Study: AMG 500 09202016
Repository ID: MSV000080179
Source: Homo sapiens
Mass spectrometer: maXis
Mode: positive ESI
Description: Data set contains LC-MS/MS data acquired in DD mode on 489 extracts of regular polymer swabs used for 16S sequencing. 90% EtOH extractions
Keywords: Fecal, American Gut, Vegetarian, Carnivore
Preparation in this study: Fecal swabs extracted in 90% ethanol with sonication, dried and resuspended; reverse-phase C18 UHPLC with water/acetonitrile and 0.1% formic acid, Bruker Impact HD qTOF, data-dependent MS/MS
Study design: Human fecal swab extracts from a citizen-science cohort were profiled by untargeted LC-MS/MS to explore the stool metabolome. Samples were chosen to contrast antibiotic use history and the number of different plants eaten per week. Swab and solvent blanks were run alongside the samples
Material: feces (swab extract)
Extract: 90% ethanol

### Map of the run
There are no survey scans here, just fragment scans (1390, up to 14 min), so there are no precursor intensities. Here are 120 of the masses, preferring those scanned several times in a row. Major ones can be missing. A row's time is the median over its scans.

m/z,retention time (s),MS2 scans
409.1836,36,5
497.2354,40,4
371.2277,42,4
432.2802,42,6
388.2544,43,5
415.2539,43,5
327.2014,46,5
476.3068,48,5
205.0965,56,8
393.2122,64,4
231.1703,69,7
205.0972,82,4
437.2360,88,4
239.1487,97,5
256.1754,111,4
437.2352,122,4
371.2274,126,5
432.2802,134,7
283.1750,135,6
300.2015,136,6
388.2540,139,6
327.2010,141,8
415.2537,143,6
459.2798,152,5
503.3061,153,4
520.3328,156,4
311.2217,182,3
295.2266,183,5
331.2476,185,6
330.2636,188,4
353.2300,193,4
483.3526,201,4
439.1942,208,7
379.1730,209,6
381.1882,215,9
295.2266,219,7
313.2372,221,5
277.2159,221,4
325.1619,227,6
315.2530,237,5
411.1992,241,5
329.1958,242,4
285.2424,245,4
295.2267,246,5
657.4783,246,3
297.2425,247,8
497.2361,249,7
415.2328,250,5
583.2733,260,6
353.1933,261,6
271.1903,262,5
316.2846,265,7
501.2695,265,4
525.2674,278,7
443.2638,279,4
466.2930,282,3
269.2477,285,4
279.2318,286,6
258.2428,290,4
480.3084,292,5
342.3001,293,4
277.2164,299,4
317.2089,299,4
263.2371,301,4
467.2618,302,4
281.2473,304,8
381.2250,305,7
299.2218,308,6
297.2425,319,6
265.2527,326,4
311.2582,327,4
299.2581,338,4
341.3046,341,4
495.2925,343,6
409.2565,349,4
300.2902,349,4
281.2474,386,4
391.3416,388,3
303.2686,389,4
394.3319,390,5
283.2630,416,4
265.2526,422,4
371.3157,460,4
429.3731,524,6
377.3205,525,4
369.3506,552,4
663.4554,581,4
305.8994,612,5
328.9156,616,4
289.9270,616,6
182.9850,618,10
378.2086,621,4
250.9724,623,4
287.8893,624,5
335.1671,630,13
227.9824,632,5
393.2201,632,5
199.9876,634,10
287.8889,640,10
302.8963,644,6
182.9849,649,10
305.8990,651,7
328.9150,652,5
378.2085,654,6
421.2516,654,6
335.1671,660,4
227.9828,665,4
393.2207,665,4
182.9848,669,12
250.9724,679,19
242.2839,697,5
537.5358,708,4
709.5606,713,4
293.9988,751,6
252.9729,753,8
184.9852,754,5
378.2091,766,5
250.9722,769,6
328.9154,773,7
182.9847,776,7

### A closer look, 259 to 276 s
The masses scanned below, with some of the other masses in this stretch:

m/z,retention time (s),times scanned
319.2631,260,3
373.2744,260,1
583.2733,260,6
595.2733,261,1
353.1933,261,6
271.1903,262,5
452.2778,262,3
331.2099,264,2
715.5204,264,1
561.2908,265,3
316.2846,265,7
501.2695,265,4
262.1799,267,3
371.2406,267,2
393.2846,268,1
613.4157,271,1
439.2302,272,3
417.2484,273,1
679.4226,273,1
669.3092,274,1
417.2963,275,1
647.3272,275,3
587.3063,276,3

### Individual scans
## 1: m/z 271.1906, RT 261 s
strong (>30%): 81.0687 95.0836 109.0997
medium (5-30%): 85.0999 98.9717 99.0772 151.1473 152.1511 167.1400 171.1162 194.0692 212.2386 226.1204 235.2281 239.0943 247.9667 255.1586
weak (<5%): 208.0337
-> C15H27O4+; most likely C15H26O4 as [M+H]+. No structure assigned. A better scan would help confirm this. Confidence 0.88.
Fragment ions:
  255.1586 = C14H23O4+
  171.1162 = C13H15+
  151.1473 = C11H19+
  109.0997 = C8H13+
  85.0999 = C6H13+
  81.0687 = C6H9+

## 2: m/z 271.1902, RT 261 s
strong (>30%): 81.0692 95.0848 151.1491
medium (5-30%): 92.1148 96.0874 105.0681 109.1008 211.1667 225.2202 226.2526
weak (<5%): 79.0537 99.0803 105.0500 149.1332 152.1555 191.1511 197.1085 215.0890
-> The ion is C15H27O4+. A better scan would help confirm this. Confidence 0.93.
Fragment ions:
  109.1008 = C8H13+
  99.0803 = C6H11O+
  95.0848 = C7H11+
  81.0692 = C6H9+

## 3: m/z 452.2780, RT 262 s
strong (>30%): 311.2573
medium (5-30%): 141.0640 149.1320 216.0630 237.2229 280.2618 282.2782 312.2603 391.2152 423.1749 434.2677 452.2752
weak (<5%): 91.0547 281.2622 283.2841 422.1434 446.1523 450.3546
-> lysophosphatidylethanolamine; LPE 16:1; C21H42NO7P; [M+H]+.
Fragment ions:
  452.2752 = C21H43NO7P+ precursor
  311.2573 = C19H35O3+
  282.2782 = C18H36NO+
  280.2618 = C18H34NO+
  216.0630 = C5H15NO6P+
  149.1320 = C11H17+

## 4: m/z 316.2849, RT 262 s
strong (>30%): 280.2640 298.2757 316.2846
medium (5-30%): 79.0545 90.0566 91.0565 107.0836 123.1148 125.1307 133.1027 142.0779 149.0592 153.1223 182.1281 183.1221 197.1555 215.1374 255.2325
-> The ion is C18H38NO3+. A better scan would help confirm this.

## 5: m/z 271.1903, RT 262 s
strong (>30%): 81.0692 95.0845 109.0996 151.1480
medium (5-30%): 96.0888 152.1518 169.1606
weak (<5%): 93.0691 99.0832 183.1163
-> The ion is C15H27O4+. A better scan would help confirm this. Confidence 0.93.
Fragment ions:
  151.1480 = C11H19+
  95.0845 = C7H11+
  93.0691 = C7H9+
  81.0692 = C6H9+

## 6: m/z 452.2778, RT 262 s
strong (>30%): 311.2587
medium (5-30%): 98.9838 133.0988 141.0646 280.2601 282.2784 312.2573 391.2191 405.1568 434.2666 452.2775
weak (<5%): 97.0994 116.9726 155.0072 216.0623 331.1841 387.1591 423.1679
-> Lipid: LPE 16:1 (C21H42NO7P, [M+H]+).
Fragment ions:
  452.2775 = C21H43NO7P+ precursor
  282.2784 = C18H36NO+
  216.0623 = C5H15NO6P+
  98.9838 = H4O4P+

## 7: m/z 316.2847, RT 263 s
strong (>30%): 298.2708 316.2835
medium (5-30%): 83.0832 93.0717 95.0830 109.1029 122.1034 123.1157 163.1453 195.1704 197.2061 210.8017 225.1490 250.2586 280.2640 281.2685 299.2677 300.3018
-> Best ion formula, uncertain: C18H38NO3+.

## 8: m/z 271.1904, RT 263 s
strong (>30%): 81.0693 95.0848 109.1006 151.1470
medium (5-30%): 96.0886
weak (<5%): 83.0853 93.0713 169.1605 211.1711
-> C15H27O4+; most likely C15H26O4 as [M+H]+. No structure assigned. Confidence 0.88.
Fragment ions:
  151.1470 = C11H19+
  109.1006 = C8H13+
  95.0848 = C7H11+
  83.0853 = C6H11+
  81.0693 = C6H9+

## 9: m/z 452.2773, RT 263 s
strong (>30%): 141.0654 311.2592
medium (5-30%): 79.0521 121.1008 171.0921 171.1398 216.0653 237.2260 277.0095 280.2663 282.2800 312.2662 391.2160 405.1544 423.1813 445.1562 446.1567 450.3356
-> Best ion formula, uncertain: C21H43NO7P+.

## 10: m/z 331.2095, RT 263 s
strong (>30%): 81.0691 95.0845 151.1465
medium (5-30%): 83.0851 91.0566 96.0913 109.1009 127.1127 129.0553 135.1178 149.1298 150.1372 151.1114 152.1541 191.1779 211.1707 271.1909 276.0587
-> Best ion formula, uncertain: C17H31O6+. Confidence 0.68.
Fragment ions:
  191.1779 = C14H23+
  151.1465 = C11H19+
  151.1114 = C10H15O+
  109.1009 = C8H13+
  95.0845 = C7H11+
  83.0851 = C6H11+
  81.0691 = C6H9+

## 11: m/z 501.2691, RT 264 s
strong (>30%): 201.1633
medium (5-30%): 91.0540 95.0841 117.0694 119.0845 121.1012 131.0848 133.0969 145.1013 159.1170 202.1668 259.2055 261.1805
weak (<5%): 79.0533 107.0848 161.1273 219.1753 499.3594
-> C25H41O10+; most likely C25H40O10 as [M+H]+. No structure assigned. Confidence 0.80.
Fragment ions:
  259.2055 = C18H27O+
  201.1633 = C15H21+
  159.1170 = C12H15+
  145.1013 = C11H13+
  131.0848 = C10H11+
  121.1012 = C9H13+
  119.0845 = C9H11+
  117.0694 = C9H9+
  107.0848 = C8H11+
  95.0841 = C7H11+
  91.0540 = C7H7+
  79.0533 = C6H7+

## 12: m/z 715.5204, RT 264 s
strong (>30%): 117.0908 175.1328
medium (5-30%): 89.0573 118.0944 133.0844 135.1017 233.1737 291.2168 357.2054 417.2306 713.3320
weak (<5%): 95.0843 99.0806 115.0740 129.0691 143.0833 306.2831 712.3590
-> [M+H]+ of C36H74O13; best candidate, uncertain: PPG (12), CC(O)COC(C)COC(C)COC(C)COC(C)COC(C)COC(C)COC(C)COC(C)COC(C)COC(C)COC(C)CO. Confidence 0.54.
Fragment ions:
  417.2306 = C17H37O11+
  357.2054 = C22H29O4+
  233.1737 = C12H25O4+
  175.1328 = C9H19O3+
  135.1017 = C6H15O3+
  133.0844 = C6H13O3+
  129.0691 = C10H9+
  117.0908 = C6H13O2+
  115.0740 = C6H11O2+
  99.0806 = C6H11O+
  95.0843 = C7H11+
Chance of each structure for C36H74O13 [M+H]+:
  PPG (12), CC(O)COC(C)COC(C)COC(C)COC(C)COC(C)COC(C)COC(C)COC(C)COC(C)COC(C)COC(C)CO 54%
  other 46%

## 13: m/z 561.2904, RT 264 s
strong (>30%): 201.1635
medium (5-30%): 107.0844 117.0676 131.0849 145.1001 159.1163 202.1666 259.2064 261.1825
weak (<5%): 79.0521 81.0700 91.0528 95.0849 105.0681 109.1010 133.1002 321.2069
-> Low-mass fragments fit 159.1163 C12H15+, 145.1001 C11H13+, 131.0849 C10H11+, 107.0844 C8H11+.

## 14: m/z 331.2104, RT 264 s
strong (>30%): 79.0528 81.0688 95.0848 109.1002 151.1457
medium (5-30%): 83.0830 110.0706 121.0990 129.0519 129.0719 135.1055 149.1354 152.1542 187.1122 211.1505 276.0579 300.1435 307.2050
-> Losses from the precursor: C6H12O6 to 151.1457. Low-mass fragments fit 110.0706 C5H8N3+, 109.1002 C8H13+, 95.0848 C7H11+.

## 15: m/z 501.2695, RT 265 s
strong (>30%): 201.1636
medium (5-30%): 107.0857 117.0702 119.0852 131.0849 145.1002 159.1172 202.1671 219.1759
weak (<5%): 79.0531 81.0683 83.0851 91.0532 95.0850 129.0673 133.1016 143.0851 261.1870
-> Best ion formula, uncertain: C25H41O10+. Confidence 0.88.
Fragment ions:
  201.1636 = C15H21+
  145.1002 = C11H13+
  143.0851 = C11H11+
  131.0849 = C10H11+
  119.0852 = C9H11+
  117.0702 = C9H9+
  107.0857 = C8H11+
  91.0532 = C7H7+
  83.0851 = C6H11+
  79.0531 = C6H7+

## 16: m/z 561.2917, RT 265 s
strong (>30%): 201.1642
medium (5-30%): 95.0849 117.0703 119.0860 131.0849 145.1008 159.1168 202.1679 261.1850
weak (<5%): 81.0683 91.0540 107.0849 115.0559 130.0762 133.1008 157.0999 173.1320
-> Low-mass fragments fit 145.1008 C11H13+, 131.0849 C10H11+, 95.0849 C7H11+.

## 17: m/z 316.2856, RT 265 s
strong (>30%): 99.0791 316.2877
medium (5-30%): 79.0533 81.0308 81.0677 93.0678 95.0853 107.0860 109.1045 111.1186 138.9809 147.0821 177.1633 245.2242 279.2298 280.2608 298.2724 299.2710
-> Low-mass fragments fit 95.0853 C7H11+, 79.0533 C6H7+.

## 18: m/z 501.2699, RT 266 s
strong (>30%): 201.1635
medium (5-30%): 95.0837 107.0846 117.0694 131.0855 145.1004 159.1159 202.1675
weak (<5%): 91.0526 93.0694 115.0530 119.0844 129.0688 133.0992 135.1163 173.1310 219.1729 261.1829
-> Best ion formula, uncertain: C25H41O10+. Confidence 0.88.
Fragment ions:
  201.1635 = C15H21+
  159.1159 = C12H15+
  145.1004 = C11H13+
  131.0855 = C10H11+
  119.0844 = C9H11+
  117.0694 = C9H9+
  107.0846 = C8H11+

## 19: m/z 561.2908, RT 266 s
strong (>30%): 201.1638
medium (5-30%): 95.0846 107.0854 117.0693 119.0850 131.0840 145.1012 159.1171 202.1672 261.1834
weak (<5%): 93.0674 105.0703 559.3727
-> Low-mass fragments fit 119.0850 C9H11+, 117.0693 C9H9+, 107.0854 C8H11+, 95.0846 C7H11+.

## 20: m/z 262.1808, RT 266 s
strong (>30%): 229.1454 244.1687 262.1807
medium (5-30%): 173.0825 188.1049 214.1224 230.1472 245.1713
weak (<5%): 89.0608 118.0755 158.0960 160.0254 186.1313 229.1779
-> Losses from the precursor: H2O to 244.1687. Tentative formulas, best first: C16H24NO2+, score 0.92. The first would be C16H23NO2 as [M+H]+. Assuming C16H24NO2+: fragments: 244.1687 C16H22NO+, 214.1224 C14H16NO+.

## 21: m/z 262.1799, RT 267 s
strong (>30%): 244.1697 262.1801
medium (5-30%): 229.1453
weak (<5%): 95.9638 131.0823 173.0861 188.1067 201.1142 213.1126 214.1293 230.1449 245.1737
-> C16H24NO2+; most likely C16H23NO2 as [M+H]+. No structure assigned.

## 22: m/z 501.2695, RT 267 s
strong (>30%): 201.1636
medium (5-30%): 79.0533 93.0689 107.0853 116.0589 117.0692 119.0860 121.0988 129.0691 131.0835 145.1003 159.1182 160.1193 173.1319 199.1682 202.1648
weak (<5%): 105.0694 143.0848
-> C25H41O10+; most likely C25H40O10 as [M+H]+. No structure assigned. Confidence 0.80.
Fragment ions:
  201.1636 = C15H21+
  199.1682 = C12H23O2+
  173.1319 = C13H17+
  145.1003 = C11H13+
  143.0848 = C11H11+
  129.0691 = C10H9+
  119.0860 = C9H11+
  117.0692 = C9H9+
  107.0853 = C8H11+
  105.0694 = C8H9+
  93.0689 = C7H9+
  79.0533 = C6H7+

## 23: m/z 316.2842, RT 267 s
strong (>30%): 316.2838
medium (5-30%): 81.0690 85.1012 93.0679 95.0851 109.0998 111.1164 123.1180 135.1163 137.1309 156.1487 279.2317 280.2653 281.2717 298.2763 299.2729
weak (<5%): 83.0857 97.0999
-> Best ion formula, uncertain: C18H38NO3+.

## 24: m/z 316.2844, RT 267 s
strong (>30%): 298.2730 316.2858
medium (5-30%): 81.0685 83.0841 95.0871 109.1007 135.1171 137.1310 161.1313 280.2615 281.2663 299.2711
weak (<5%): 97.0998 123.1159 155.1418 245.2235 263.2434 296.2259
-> Losses from the precursor: H2O to 298.2730, 2 H2O to 280.2615. Low-mass fragments fit 109.1007 C8H13+.

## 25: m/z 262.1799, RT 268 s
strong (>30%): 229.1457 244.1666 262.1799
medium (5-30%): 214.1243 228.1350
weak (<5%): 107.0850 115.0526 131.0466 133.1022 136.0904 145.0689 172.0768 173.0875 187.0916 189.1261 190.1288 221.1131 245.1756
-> The ion is C16H24NO2+. A better scan would help confirm this.

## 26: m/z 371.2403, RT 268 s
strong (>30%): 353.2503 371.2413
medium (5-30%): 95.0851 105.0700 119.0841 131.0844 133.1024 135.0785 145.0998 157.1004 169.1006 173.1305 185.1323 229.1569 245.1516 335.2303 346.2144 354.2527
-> Low-mass fragments fit 169.1006 C13H13+, 157.1004 C12H13+, 131.0844 C10H11+, 105.0700 C8H9+, 95.0851 C7H11+.

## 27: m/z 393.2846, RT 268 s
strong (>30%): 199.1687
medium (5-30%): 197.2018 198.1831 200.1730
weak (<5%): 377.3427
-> Tentative formulas, best first: C21H37N4O3+, score 0.43; C20H41O7+, score 0.26.

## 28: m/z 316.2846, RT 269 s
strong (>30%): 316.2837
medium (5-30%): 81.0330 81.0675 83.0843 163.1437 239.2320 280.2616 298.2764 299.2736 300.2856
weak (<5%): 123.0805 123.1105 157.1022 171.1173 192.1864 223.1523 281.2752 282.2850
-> The ion is C18H38NO3+.

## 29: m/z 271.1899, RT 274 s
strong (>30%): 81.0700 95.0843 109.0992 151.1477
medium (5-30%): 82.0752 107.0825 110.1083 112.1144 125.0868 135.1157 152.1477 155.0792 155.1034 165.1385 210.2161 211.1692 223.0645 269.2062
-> Best ion formula, uncertain: C15H27O4+. A better scan would help confirm this. Confidence 0.84.
Fragment ions:
  211.1692 = C13H23O2+
  151.1477 = C11H19+
  135.1157 = C10H15+
  95.0843 = C7H11+
  81.0700 = C6H9+

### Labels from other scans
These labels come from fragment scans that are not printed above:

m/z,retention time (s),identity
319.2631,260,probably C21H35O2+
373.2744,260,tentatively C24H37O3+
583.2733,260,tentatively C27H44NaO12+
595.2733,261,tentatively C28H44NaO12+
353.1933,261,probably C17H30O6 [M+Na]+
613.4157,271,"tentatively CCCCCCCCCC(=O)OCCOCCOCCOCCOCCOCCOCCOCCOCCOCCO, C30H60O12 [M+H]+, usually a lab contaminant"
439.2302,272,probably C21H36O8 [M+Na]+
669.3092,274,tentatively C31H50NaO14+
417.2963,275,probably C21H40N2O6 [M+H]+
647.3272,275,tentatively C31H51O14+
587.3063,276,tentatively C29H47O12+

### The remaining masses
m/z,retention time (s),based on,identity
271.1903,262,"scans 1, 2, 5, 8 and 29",probably C15H26O4 [M+H]+
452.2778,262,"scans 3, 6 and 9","LPE 16:1, C21H42NO7P [M+H]+"
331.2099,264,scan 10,tentatively C17H31O6+
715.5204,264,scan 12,"tentatively PPG (12), C36H74O13 [M+H]+, usually a lab contaminant"
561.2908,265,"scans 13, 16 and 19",unknown
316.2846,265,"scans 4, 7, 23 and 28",probably C18H38NO3+
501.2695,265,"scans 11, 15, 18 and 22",probably C25H40O10 [M+H]+
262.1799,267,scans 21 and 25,probably C16H23NO2 [M+H]+
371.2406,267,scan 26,unknown
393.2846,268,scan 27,unknown
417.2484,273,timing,probably [M+H]+ of the molecule that gives 439.2302 (C21H36O8)
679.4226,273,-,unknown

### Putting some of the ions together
- At 272 s, 2 masses probably come from one molecule, C21H36O8: 439.2302 [M+Na]+ and 417.2484 [M+H]+.